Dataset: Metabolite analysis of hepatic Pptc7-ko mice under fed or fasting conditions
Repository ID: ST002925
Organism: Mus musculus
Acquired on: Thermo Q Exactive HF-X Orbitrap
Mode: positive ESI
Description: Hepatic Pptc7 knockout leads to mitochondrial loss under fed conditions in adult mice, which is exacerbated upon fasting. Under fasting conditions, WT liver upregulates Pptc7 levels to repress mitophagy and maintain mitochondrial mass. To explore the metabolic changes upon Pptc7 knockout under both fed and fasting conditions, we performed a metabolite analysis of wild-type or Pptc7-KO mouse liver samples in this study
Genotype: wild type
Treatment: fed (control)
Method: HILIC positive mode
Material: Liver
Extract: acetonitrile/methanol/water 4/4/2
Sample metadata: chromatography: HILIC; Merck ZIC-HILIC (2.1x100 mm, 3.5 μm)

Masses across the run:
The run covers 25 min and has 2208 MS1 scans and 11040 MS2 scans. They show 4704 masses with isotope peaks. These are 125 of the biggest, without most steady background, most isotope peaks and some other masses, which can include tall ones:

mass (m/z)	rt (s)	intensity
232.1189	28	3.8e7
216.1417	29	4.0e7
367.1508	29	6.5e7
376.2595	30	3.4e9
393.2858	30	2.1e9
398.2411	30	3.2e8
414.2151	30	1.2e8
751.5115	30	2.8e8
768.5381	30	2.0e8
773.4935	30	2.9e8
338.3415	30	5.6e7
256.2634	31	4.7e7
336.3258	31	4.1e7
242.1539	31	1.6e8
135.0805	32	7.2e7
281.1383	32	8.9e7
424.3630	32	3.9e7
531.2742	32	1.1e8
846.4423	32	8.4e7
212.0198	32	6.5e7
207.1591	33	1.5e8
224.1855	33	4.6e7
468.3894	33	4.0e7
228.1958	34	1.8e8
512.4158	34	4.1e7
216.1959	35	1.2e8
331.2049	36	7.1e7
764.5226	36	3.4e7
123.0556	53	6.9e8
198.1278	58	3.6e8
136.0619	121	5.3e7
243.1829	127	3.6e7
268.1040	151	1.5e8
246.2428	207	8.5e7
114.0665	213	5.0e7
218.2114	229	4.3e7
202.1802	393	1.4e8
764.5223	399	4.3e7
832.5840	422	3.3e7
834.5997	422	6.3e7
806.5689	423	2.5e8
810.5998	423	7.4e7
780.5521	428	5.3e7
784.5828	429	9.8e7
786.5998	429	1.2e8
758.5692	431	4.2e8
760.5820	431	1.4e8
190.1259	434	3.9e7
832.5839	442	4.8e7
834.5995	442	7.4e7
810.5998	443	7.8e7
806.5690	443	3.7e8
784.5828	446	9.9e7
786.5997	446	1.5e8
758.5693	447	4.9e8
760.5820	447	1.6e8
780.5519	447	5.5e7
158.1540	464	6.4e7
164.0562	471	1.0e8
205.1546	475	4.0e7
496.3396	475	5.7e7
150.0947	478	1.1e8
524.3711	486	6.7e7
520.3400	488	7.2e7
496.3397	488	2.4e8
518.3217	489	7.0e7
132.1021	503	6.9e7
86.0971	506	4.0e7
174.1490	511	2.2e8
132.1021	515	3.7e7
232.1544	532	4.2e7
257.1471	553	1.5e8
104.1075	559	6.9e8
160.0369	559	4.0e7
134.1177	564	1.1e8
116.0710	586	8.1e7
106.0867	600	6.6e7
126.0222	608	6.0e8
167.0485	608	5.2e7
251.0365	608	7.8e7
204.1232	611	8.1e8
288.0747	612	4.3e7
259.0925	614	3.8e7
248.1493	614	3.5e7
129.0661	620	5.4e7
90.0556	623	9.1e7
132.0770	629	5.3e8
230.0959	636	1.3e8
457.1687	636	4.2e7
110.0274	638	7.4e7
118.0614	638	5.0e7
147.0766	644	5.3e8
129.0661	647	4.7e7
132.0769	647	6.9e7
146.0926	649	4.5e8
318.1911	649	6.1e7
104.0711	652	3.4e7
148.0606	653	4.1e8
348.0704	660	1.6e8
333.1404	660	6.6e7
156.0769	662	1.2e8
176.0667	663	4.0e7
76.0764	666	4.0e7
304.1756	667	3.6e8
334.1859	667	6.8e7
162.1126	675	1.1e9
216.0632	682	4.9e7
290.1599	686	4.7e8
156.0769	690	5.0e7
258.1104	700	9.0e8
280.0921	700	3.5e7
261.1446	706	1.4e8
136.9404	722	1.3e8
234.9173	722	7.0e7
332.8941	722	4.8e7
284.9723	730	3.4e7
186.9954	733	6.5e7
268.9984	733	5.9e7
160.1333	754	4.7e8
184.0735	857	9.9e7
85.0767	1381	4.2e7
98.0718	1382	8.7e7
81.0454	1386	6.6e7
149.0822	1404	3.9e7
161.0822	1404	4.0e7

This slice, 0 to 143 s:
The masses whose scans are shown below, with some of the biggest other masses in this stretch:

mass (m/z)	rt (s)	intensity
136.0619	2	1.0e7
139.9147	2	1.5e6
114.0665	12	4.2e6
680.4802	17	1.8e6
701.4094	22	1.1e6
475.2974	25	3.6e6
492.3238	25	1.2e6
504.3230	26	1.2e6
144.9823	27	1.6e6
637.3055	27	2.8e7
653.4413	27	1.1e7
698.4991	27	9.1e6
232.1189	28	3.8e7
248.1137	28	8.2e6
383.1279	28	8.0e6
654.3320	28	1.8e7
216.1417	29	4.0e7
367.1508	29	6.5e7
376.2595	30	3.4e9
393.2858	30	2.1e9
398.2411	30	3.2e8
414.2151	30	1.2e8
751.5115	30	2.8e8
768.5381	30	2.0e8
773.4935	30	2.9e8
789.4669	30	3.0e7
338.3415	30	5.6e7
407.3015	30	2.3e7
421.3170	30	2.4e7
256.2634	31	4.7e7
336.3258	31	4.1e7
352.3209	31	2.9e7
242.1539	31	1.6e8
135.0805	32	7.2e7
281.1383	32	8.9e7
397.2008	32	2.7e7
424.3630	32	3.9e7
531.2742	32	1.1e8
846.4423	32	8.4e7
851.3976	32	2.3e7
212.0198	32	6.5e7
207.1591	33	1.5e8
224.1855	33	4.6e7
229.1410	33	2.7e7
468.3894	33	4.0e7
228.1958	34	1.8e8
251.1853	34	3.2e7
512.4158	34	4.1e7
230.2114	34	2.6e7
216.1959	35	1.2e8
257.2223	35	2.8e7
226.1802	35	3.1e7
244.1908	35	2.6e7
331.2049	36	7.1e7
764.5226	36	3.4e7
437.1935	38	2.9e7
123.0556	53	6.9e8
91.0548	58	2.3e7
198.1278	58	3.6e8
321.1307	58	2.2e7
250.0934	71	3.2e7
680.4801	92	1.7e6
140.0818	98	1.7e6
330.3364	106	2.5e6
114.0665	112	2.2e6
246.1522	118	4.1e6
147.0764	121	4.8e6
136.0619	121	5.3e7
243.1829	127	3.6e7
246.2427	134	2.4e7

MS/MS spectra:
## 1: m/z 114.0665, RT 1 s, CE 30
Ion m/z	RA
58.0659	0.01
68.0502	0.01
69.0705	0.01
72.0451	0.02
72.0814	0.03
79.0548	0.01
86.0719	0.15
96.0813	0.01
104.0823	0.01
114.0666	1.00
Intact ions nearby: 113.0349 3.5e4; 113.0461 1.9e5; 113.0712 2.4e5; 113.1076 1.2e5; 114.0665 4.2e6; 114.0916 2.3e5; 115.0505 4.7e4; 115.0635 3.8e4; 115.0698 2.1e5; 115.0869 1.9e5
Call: Tentatively Creatinine, CN1CC(=O)NC1=N or a related isomer (C4H7N3O, [M+H]+). Confidence 0.53. Likely class: Carboxylic acids and derivatives.
Structure candidates, most likely first: 0.27 Creatinine, CN1CC(=O)NC1=N as [M+H]+; 0.07 Creatine, CN(CC(=O)O)C(=N)N as [M+H-H2O]+; 0.66 other
Peak assignments: 114.0666 C4H8N3O+ precursor; 86.0719 C3H8N3+ (CO lost); 72.0451 C3H6NO+ (CH2N2 lost); 58.0659 C3H8N+ (CN2O lost)

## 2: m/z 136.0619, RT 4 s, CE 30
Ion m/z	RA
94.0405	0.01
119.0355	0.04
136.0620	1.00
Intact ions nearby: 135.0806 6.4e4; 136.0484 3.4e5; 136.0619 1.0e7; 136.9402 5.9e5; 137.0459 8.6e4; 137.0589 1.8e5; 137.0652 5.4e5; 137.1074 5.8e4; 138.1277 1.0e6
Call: Composition C5H6N5+; not identified further. Confidence 1.00.
Peak assignments: 136.0620 C5H6N5+ precursor; 119.0355 C5H3N4+ (NH3 lost); 94.0405 C4H4N3+ (CH2N2 lost)

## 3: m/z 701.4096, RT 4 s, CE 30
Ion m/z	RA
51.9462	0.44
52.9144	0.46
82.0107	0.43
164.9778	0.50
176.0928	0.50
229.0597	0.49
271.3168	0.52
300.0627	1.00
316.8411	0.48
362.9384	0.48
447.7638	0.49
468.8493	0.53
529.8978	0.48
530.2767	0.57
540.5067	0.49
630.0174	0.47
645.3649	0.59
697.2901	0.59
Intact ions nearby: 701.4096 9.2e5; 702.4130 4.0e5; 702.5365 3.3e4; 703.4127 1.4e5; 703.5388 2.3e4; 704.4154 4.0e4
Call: Composition C42H63KO4P+; not identified further. Another ion of the same compound would help confirm this. Much of the strong signal is not assigned to this ion.

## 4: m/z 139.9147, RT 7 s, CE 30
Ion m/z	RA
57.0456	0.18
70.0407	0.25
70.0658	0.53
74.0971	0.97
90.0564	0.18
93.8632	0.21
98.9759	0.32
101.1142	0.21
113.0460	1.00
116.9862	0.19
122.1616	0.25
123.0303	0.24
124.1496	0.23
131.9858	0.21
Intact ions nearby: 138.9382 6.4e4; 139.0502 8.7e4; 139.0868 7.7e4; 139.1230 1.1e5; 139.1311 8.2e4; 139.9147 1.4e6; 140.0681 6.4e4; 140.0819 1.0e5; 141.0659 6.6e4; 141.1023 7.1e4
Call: No formula scored well. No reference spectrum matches.

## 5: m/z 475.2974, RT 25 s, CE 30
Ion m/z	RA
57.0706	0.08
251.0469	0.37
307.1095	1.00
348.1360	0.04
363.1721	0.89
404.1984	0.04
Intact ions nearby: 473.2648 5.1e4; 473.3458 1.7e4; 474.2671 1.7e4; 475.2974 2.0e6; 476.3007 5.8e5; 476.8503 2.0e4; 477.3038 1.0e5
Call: Tentatively bis(2,4-ditert-butylphenyl) hydrogen phosphate, CC(C)(C)c1ccc(OP(=O)(O)Oc2ccc(C(C)(C)C)cc2C(C)(C)C)c(C(C)(C)C)c1 (C28H43O4P, [M+H]+). Confidence 0.59. Likely class: Organic phosphoric acids and derivatives.
Structure candidates for C28H43O4P [M+H]+, most likely first: 0.59 bis(2,4-ditert-butylphenyl) hydrogen phosphate, CC(C)(C)c1ccc(OP(=O)(O)Oc2ccc(C(C)(C)C)cc2C(C)(C)C)c(C(C)(C)C)c1; 0.41 other
Peak assignments: 363.1721 C20H28O4P+ (C8H16 lost); 307.1095 C16H20O4P+ (C12H24 lost); 251.0469 C12H12O4P+; 57.0706 C4H9+

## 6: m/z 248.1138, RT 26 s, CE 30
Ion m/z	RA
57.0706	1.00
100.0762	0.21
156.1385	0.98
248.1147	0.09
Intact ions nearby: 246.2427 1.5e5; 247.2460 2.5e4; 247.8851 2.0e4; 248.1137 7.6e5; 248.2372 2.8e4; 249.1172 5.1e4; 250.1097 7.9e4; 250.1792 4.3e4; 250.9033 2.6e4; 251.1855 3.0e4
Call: Fragments with one fitting formula: 100.0762 C5H10NO+. No formula scored well. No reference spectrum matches.

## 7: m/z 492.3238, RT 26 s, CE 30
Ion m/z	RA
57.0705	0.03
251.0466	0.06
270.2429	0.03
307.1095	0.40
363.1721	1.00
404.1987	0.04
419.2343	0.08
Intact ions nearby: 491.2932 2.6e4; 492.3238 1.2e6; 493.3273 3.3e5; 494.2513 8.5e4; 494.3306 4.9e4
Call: Elutes with scan 5, and together they fit one molecule, C28H43O4P, as [M+H]+ there and [M+NH4]+ here. That would make the ion C28H47NO4P+.
Structure candidates for C28H43O4P [M+NH4]+, most likely first: 0.44 bis(2,4-ditert-butylphenyl) hydrogen phosphate, CC(C)(C)c1ccc(OP(=O)(O)Oc2ccc(C(C)(C)C)cc2C(C)(C)C)c(C(C)(C)C)c1; 0.56 other
Peak assignments: 363.1721 C20H28O4P+ (C8H19N lost); 307.1095 C16H20O4P+ (C12H27N lost); 251.0466 C12H12O4P+

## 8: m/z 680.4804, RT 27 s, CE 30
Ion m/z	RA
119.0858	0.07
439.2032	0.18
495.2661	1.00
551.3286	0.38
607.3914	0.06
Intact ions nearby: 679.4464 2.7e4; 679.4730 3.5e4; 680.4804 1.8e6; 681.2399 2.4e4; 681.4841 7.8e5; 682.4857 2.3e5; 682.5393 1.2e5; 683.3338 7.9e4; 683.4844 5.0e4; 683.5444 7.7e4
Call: Tentatively Tris(2,4-di-tert-butylphenyl)phosphate, CC(C)(C)c1ccc(OP(=O)(Oc2ccc(C(C)(C)C)cc2C(C)(C)C)Oc2ccc(C(C)(C)C)cc2C(C)(C)C)c(C(C)(C)C)c1 or a related isomer (C42H63O4P, [M+NH4]+). Confidence 0.60.
Structure candidates for C42H63O4P [M+NH4]+, most likely first: 0.23 Tris(2,4-di-tert-butylphenyl)phosphate, CC(C)(C)c1ccc(OP(=O)(Oc2ccc(C(C)(C)C)cc2C(C)(C)C)Oc2ccc(C(C)(C)C)cc2C(C)(C)C)c(C(C)(C)C)c1; 0.03 tris(3,5-ditert-butylphenyl) phosphate, CC(C)(C)c1cc(OP(=O)(Oc2cc(C(C)(C)C)cc(C(C)(C)C)c2)Oc2cc(C(C)(C)C)cc(C(C)(C)C)c2)cc(C(C)(C)C)c1; 0.74 other
Peak assignments: 607.3914 C38H56O4P+ (C4H11N lost); 551.3286 C34H48O4P+ (C8H19N lost); 495.2661 C30H40O4P+ (C12H27N lost); 119.0858 C9H11+

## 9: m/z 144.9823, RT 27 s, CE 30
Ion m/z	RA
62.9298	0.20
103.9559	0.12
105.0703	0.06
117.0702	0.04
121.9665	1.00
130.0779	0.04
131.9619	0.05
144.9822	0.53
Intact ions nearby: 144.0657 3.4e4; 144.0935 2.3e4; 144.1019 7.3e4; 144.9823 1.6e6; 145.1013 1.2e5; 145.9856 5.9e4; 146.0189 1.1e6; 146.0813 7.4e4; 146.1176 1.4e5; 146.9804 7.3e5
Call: Reads as inorganic or metal-containing ion. This scan alone may not settle the call. Confidence 0.78.

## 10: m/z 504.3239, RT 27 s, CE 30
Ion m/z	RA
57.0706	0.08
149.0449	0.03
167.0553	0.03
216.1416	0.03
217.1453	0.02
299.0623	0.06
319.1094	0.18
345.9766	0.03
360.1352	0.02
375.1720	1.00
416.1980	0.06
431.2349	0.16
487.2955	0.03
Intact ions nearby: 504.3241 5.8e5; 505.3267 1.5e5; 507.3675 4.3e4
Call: Tentatively CC(C)(C)c1cc2c(c(C(C)(C)C)c1)OP(=O)(O)Oc1c(cc(C(C)(C)C)cc1C(C)(C)C)C2 (C29H43O4P, [M+NH4]+). Confidence 0.58.
Structure candidates for C29H43O4P [M+NH4]+, most likely first: 0.58 CC(C)(C)c1cc2c(c(C(C)(C)C)c1)OP(=O)(O)Oc1c(cc(C(C)(C)C)cc1C(C)(C)C)C2; 0.42 other
Peak assignments: 431.2349 C25H36O4P+ (C4H11N lost); 375.1720 C21H28O4P+ (C8H19N lost); 319.1094 C17H20O4P+ (C12H27N lost); 57.0706 C4H9+

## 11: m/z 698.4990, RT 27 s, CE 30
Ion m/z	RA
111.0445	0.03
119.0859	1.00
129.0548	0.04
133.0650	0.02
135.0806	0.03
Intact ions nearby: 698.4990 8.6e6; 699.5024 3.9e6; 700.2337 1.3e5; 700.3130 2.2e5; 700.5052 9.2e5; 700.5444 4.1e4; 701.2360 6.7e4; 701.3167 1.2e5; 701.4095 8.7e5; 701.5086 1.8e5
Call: Fragments with one fitting formula: 119.0859 C9H11+. Tentative formulas, best first: C42H68NO7+ 0.89. If right, neutral C42H67NO7, [M+H]+. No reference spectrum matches.

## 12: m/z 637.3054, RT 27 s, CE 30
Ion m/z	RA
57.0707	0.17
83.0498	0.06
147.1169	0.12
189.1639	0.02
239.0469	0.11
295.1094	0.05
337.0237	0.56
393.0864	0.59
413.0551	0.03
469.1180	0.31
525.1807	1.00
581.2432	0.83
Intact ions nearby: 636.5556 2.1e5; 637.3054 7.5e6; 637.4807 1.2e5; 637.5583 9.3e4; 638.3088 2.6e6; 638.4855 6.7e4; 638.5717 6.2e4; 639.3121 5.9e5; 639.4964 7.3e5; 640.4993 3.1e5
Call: Tentatively CC(C)(C)c1ccc(OP2(=O)OCC3(CO2)COP(=O)(Oc2ccc(C(C)(C)C)cc2C(C)(C)C)OC3)c(C(C)(C)C)c1 (C33H50O8P2, [M+H]+). Confidence 0.65. Likely class: Organic phosphoric acids and derivatives.
Structure candidates for C33H50O8P2 [M+H]+, most likely first: 0.65 CC(C)(C)c1ccc(OP2(=O)OCC3(CO2)COP(=O)(Oc2ccc(C(C)(C)C)cc2C(C)(C)C)OC3)c(C(C)(C)C)c1; 0.35 other
Peak assignments: 581.2432 C29H43O8P2+ (C4H8 lost); 525.1807 C25H35O8P2+ (C8H16 lost); 469.1180 C21H27O8P2+ (C12H24 lost); 393.0864 C15H23O8P2+; 337.0237 C11H15O8P2+; 295.1094 C15H20O4P+; 239.0469 C11H12O4P+; 147.1169 C11H15+; 83.0498 C5H7O+; 57.0707 C4H9+

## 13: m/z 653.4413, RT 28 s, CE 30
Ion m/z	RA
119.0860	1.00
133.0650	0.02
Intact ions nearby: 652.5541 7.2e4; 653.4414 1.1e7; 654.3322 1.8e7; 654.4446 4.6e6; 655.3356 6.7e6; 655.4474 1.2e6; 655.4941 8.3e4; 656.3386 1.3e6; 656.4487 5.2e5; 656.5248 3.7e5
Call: Ion formula probably C40H61O7+. Another ion of the same compound would help confirm this. Confidence 0.75.
Peak assignments: 119.0860 C9H11+

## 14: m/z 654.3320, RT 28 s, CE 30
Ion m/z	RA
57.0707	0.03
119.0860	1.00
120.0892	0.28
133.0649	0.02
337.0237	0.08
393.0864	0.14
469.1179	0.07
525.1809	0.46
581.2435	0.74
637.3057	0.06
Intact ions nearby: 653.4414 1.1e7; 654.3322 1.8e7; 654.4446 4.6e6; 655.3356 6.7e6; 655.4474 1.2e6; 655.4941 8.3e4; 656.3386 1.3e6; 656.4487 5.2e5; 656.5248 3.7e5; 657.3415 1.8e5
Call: Appears at about the same time as scan 12, and together they fit one molecule, C33H50O8P2, as [M+H]+ there and [M+NH4]+ here. Tentatively CC(C)(C)c1ccc(OP2(=O)OCC3(CO2)COP(=O)(Oc2ccc(C(C)(C)C)cc2C(C)(C)C)OC3)c(C(C)(C)C)c1 (C33H50O8P2, [M+NH4]+). Another ion of the same compound would help confirm this. Confidence 0.55.
Peak assignments: 637.3057 C33H51O8P2+ (NH3 lost); 581.2435 C29H43O8P2+ (C4H11N lost); 525.1809 C25H35O8P2+ (C8H19N lost); 469.1179 C21H27O8P2+ (C12H27N lost); 393.0864 C15H23O8P2+; 337.0237 C11H15O8P2+; 119.0860 C9H11+

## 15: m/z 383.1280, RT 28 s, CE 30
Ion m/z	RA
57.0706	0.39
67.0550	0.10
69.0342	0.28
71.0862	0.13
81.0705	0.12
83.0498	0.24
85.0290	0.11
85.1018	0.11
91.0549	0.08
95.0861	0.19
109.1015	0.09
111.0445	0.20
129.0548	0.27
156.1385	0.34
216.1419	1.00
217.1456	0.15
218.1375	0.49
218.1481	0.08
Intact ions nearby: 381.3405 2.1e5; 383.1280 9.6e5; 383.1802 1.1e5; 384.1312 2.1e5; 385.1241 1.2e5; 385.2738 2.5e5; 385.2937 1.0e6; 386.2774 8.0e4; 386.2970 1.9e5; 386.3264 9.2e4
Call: Fragments with one fitting formula: 156.1385 C9H18NO+, 129.0548 C6H9O3+, 111.0445 C6H7O2+, 109.1015 C8H13+, 95.0861 C7H11+, 91.0549 C7H7+, 85.1018 C6H13+, 85.0290 C4H5O2+, 83.0498 C5H7O+, 81.0705 C6H9+, 71.0862 C5H11+, 69.0342 C4H5O+, 67.0550 C5H7+. No formula scored well. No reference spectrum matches.

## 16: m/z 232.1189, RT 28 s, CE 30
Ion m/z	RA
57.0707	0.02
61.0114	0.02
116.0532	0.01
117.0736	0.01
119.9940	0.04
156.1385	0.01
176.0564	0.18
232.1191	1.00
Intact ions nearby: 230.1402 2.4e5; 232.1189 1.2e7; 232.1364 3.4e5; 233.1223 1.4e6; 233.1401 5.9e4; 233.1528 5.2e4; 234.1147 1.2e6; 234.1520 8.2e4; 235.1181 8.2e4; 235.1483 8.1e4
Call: Ion formula probably C11H22NS2+. Confidence 0.82.
Structure candidates for C11H21NS2 [M+H]+, most likely first: 0.12 N,N-dibutyl-1,3-dithiol-4-amine, CCCCN(CCCC)C1=CSCS1; 0.12 3-octyl-1,3-thiazolidine-2-thione, CCCCCCCCN1CCSC1=S; 0.76 other
Peak assignments: 232.1191 C11H22NS2+ precursor; 176.0564 C7H14NS2+ (C4H8 lost); 119.9940 C3H6NS2+ (C8H16 lost); 116.0532 C5H10NS+ (C6H12S lost); 61.0114 C2H5S+ (C9H17NS lost); 57.0707 C4H9+ (C7H13NS2 lost)

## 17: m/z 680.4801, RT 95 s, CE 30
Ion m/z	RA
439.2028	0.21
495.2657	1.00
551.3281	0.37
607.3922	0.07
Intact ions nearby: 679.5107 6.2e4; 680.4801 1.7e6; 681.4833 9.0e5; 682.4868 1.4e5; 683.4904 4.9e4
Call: Ion formula probably C42H67NO4P+.

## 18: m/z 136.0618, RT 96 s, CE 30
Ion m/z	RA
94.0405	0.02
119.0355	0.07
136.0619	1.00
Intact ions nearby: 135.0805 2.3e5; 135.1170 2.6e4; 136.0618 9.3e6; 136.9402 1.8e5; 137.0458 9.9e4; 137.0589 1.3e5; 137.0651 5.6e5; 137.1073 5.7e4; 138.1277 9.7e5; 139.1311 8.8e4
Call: Composition C5H6N5+; not identified further. Confidence 1.00.
Peak assignments: 136.0619 C5H6N5+ precursor; 119.0355 C5H3N4+ (NH3 lost); 94.0405 C4H4N3+ (CH2N2 lost)

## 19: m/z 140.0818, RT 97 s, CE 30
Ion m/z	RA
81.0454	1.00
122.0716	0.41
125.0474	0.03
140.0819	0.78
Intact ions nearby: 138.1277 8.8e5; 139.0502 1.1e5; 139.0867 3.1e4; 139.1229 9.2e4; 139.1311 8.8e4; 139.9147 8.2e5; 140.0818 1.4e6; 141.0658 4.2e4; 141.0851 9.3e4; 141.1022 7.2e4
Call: C6H10N3O+; most likely C6H9N3O as [M+H]+. No structure assigned. Confidence 0.80.
Structure candidates for C6H9N3O [M+H]+, most likely first: 0.47 4-Amino-5-hydroxymethyl-2-methylpyrimidine, Cc1ncc(CO)c(=N)[nH]1; 0.08 histidinal, NC(C=O)Cc1c[nH]cn1; 0.45 other
Peak assignments: 140.0819 C6H10N3O+ precursor; 122.0716 C6H8N3+ (H2O lost); 81.0454 C4H5N2+ (C2H5NO lost)

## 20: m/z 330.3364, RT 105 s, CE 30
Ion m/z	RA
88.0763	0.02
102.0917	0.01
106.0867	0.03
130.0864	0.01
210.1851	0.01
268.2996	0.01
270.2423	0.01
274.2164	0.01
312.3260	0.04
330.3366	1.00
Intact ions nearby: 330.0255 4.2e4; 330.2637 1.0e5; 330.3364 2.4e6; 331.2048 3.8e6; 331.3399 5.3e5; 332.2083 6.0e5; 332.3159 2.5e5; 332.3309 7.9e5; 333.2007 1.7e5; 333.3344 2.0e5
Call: Composition C20H44NO2+; not identified further.

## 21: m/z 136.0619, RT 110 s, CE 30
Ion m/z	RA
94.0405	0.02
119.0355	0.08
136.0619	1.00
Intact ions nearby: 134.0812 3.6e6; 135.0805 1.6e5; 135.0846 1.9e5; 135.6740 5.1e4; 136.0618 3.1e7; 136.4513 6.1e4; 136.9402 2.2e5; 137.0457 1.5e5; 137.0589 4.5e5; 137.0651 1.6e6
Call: Composition C5H6N5+; not identified further. Confidence 1.00.
Peak assignments: 136.0619 C5H6N5+ precursor; 119.0355 C5H3N4+ (NH3 lost); 94.0405 C4H4N3+ (CH2N2 lost)

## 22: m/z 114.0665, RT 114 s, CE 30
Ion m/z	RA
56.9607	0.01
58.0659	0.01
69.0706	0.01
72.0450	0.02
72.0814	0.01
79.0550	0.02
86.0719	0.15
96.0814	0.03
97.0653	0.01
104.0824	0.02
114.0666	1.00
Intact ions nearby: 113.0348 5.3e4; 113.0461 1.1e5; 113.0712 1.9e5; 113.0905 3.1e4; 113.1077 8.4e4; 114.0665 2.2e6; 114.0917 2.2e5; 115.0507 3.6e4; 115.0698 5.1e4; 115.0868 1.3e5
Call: Tentatively Creatinine, CN1CC(=O)NC1=N or a related isomer (C4H7N3O, [M+H]+). Confidence 0.53. Likely class: Carboxylic acids and derivatives.
Structure candidates, most likely first: 0.27 Creatinine, CN1CC(=O)NC1=N as [M+H]+; 0.07 Creatine, CN(CC(=O)O)C(=N)N as [M+H-H2O]+; 0.66 other
Peak assignments: 114.0666 C4H8N3O+ precursor; 86.0719 C3H8N3+ (CO lost); 72.0450 C3H6NO+ (CH2N2 lost); 58.0659 C3H8N+ (CN2O lost)

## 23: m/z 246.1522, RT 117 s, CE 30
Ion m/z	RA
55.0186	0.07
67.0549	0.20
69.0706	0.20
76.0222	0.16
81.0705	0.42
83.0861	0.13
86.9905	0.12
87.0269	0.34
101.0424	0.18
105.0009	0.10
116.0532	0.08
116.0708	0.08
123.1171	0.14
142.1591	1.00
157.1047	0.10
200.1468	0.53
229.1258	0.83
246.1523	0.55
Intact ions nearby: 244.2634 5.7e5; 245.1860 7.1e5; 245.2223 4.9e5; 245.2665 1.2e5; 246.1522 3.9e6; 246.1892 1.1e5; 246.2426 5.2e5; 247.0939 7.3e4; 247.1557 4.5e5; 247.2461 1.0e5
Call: Likely 2-octyl-1,3-thiazolidine-4-carboxylic acid, CCCCCCCCC1NC(C(=O)O)CS1 (C12H23NO2S, [M+H]+). Confidence 0.70. Likely class: Carboxylic acids and derivatives.
Structure candidates for C12H23NO2S [M+H]+, most likely first: 0.70 2-octyl-1,3-thiazolidine-4-carboxylic acid, CCCCCCCCC1NC(C(=O)O)CS1; 0.30 other
Peak assignments: 246.1523 C12H24NO2S+ precursor; 229.1258 C12H21O2S+ (NH3 lost); 200.1468 C11H22NS+ (CH2O2 lost); 157.1047 C9H17S+ (C3H7NO2 lost); 142.1591 C9H20N+ (C3H4O2S lost); 123.1171 C9H15+ (C3H9NO2S lost); 116.0708 C5H10NO2+ (C7H14S lost); 116.0532 C5H10NS+ (C7H14O2 lost); 105.0009 C3H5O2S+ (C9H19N lost); 101.0424 C5H9S+ (C7H15NO2 lost); 87.0269 C4H7S+ (C8H17NO2 lost); 86.9905 C3H3OS+ (C9H21NO lost); 83.0861 C6H11+ (C6H13NO2S lost); 81.0705 C6H9+ (C6H15NO2S lost); 76.0222 C2H6NS+ (C10H18O2 lost); 69.0706 C5H9+ (C7H15NO2S lost); 67.0549 C5H7+ (C7H17NO2S lost); 55.0186 C3H3O+ (C9H21NOS lost)

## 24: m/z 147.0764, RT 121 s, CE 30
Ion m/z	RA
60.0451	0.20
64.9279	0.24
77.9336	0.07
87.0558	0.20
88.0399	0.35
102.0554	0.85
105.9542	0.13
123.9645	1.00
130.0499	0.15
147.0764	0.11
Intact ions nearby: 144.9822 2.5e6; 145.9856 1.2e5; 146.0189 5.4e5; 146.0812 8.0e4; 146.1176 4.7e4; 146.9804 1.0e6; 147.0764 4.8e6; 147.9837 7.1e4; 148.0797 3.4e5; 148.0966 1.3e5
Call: Tentatively Asparagine methyl ester, COC(=O)C(N)CC(N)=O (C5H10N2O3, [M+H]+). Confidence 0.61. Likely class: Carboxylic acids and derivatives.
Structure candidates for C5H10N2O3 [M+H]+, most likely first: 0.61 Asparagine methyl ester, COC(=O)C(N)CC(N)=O; 0.39 other
Peak assignments: 147.0764 C5H11N2O3+ precursor; 130.0499 C5H8NO3+ (NH3 lost); 102.0554 C4H8NO2+ (CH3NO lost); 88.0399 C3H6NO2+ (C2H5NO lost); 87.0558 C3H7N2O+ (C2H4O2 lost); 60.0451 C2H6NO+ (C3H5NO2 lost)

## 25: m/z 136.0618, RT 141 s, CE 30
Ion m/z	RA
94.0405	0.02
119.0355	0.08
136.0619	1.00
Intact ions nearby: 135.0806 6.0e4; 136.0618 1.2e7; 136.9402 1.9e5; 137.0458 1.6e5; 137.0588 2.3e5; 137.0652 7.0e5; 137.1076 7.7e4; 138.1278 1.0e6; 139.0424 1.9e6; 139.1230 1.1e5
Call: Composition C5H6N5+; not identified further. Confidence 1.00.
Peak assignments: 136.0619 C5H6N5+ precursor; 119.0355 C5H3N4+ (NH3 lost); 94.0405 C4H4N3+ (CH2N2 lost)

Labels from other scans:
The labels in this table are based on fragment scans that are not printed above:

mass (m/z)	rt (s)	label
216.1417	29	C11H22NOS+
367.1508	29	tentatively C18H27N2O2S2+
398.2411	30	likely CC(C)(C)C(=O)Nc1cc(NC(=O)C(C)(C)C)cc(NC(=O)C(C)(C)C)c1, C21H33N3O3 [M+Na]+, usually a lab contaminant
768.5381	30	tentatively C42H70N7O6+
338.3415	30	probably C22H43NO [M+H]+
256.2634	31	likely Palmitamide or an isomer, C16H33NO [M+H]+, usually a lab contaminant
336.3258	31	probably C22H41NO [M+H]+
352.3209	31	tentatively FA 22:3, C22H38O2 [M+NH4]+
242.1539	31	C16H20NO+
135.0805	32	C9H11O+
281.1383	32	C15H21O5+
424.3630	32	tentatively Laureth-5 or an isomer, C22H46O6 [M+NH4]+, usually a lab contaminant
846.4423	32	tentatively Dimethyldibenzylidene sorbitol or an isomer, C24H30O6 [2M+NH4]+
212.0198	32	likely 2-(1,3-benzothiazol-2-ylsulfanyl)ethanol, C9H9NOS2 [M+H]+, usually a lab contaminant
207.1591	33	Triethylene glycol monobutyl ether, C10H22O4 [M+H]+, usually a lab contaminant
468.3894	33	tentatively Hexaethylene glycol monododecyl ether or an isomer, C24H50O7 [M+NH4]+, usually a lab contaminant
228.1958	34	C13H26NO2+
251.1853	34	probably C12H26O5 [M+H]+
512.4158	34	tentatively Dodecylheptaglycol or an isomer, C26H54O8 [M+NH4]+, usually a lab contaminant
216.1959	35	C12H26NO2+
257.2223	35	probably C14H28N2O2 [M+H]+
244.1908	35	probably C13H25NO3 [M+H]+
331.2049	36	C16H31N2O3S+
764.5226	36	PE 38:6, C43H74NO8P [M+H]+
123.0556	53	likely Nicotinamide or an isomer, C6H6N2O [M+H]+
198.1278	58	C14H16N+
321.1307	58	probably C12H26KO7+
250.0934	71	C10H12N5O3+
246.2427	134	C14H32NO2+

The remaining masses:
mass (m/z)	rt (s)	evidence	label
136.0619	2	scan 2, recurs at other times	C5H6N5+ (perhaps background, or a peak's tail)
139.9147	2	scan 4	no label
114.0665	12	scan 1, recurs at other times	tentatively Creatinine or an isomer, C4H7N3O [M+H]+ (perhaps background, or a peak's tail)
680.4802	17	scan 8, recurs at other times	tentatively Tris(2,4-di-tert-butylphenyl)phosphate or an isomer, C42H63O4P [M+NH4]+, usually a lab contaminant (perhaps background, or a peak's tail)
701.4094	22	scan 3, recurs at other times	probably C42H63KO4P+ (the spectrum may be mixed) (perhaps background, or a peak's tail)
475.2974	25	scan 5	tentatively bis(2,4-ditert-butylphenyl) hydrogen phosphate, C28H43O4P [M+H]+, usually a lab contaminant
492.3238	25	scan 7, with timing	probably [M+NH4]+ of the molecule that gives 475.2974 (C28H43O4P), usually a lab contaminant
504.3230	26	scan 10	tentatively CC(C)(C)c1cc2c(c(C(C)(C)C)c1)OP(=O)(O)Oc1c(cc(C(C)(C)C)cc1C(C)(C)C)C2, C29H43O4P [M+NH4]+, usually a lab contaminant
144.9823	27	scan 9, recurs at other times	probably an inorganic or metal-containing ion (perhaps background, or a peak's tail)
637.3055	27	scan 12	tentatively CC(C)(C)c1ccc(OP2(=O)OCC3(CO2)COP(=O)(Oc2ccc(C(C)(C)C)cc2C(C)(C)C)OC3)c(C(C)(C)C)c1, C33H50O8P2 [M+H]+, usually a lab contaminant
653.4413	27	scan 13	tentatively C40H61O7+
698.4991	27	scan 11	no label
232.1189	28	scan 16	tentatively C11H22NS2+
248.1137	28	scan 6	no label
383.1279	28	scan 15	no label
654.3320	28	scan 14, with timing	probably [M+NH4]+ of the molecule that gives 637.3055 (C33H50O8P2), usually a lab contaminant
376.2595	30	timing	probably [M+H]+ of the molecule that gives 398.2411 (C21H33N3O3), usually a lab contaminant
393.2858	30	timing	probably [M+NH4]+ of the molecule that gives 398.2411 (C21H33N3O3), usually a lab contaminant
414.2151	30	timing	probably [M+K]+ of the molecule that gives 398.2411 (C21H33N3O3), usually a lab contaminant
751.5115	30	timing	probably [2M+H]+ of the molecule that gives 398.2411 (C21H33N3O3), usually a lab contaminant
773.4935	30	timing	probably [2M+Na]+ of the molecule that gives 398.2411 (C21H33N3O3), usually a lab contaminant
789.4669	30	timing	probably [2M+K]+ of the molecule that gives 398.2411 (C21H33N3O3), usually a lab contaminant
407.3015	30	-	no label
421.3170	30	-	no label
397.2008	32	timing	probably [M+H-H2O]+ of the molecule that gives 846.4423 (tentatively Dimethyldibenzylidene sorbitol or an isomer)
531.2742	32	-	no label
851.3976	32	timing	probably [2M+Na]+ of the molecule that gives 846.4423 (tentatively Dimethyldibenzylidene sorbitol or an isomer)
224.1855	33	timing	probably [M+NH4]+ of the molecule that gives 207.1591 (Triethylene glycol monobutyl ether), usually a lab contaminant
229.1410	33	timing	probably [M+Na]+ of the molecule that gives 207.1591 (Triethylene glycol monobutyl ether), usually a lab contaminant
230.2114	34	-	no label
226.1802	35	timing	probably [M+H-H2O]+ of the molecule that gives 244.1908 (C13H25NO3)
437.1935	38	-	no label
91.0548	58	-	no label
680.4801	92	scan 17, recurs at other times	tentatively C42H67NO4P+ (perhaps background, or a peak's tail)
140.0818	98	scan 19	probably C6H9N3O [M+H]+
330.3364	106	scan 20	probably C20H44NO2+
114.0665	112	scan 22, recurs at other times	tentatively Creatinine or an isomer, C4H7N3O [M+H]+ (perhaps background, or a peak's tail)
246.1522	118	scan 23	likely 2-octyl-1,3-thiazolidine-4-carboxylic acid, C12H23NO2S [M+H]+
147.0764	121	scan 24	tentatively Asparagine methyl ester, C5H10N2O3 [M+H]+
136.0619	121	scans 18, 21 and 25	C5H6N5+
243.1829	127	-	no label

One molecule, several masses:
- At 25 s, 2 masses probably come from one molecule, tentatively bis(2,4-ditert-butylphenyl) hydrogen phosphate (C28H43O4P), usually a lab contaminant: 475.2974 [M+H]+ and 492.3238 [M+NH4]+.
- At 27 s, 2 masses probably come from one molecule, tentatively CC(C)(C)c1ccc(OP2(=O)OCC3(CO2)COP(=O)(Oc2ccc(C(C)(C)C)cc2C(C)(C)C)OC3)c(C(C)(C)C)c1 (C33H50O8P2), usually a lab contaminant: 637.3055 [M+H]+ and 654.3320 [M+NH4]+.
- At 30 s, 7 masses probably come from one molecule, likely CC(C)(C)C(=O)Nc1cc(NC(=O)C(C)(C)C)cc(NC(=O)C(C)(C)C)c1 (C21H33N3O3), usually a lab contaminant: 398.2411 [M+Na]+, 376.2595 [M+H]+, 393.2858 [M+NH4]+, 414.2151 [M+K]+, 751.5115 [2M+H]+, 773.4935 [2M+Na]+ and 789.4669 [2M+K]+.
- At 32 s, 3 masses probably come from one molecule, tentatively Dimethyldibenzylidene sorbitol or an isomer (C24H30O6): 846.4423 [2M+NH4]+, 397.2008 [M+H-H2O]+ and 851.3976 [2M+Na]+.
- At 33 s, 3 masses probably come from one molecule, Triethylene glycol monobutyl ether (C10H22O4), usually a lab contaminant: 207.1591 [M+H]+, 229.1410 [M+Na]+ and 224.1855 [M+NH4]+.
- At 35 s, 2 masses probably come from one molecule, C13H25NO3: 244.1908 [M+H]+ and 226.1802 [M+H-H2O]+.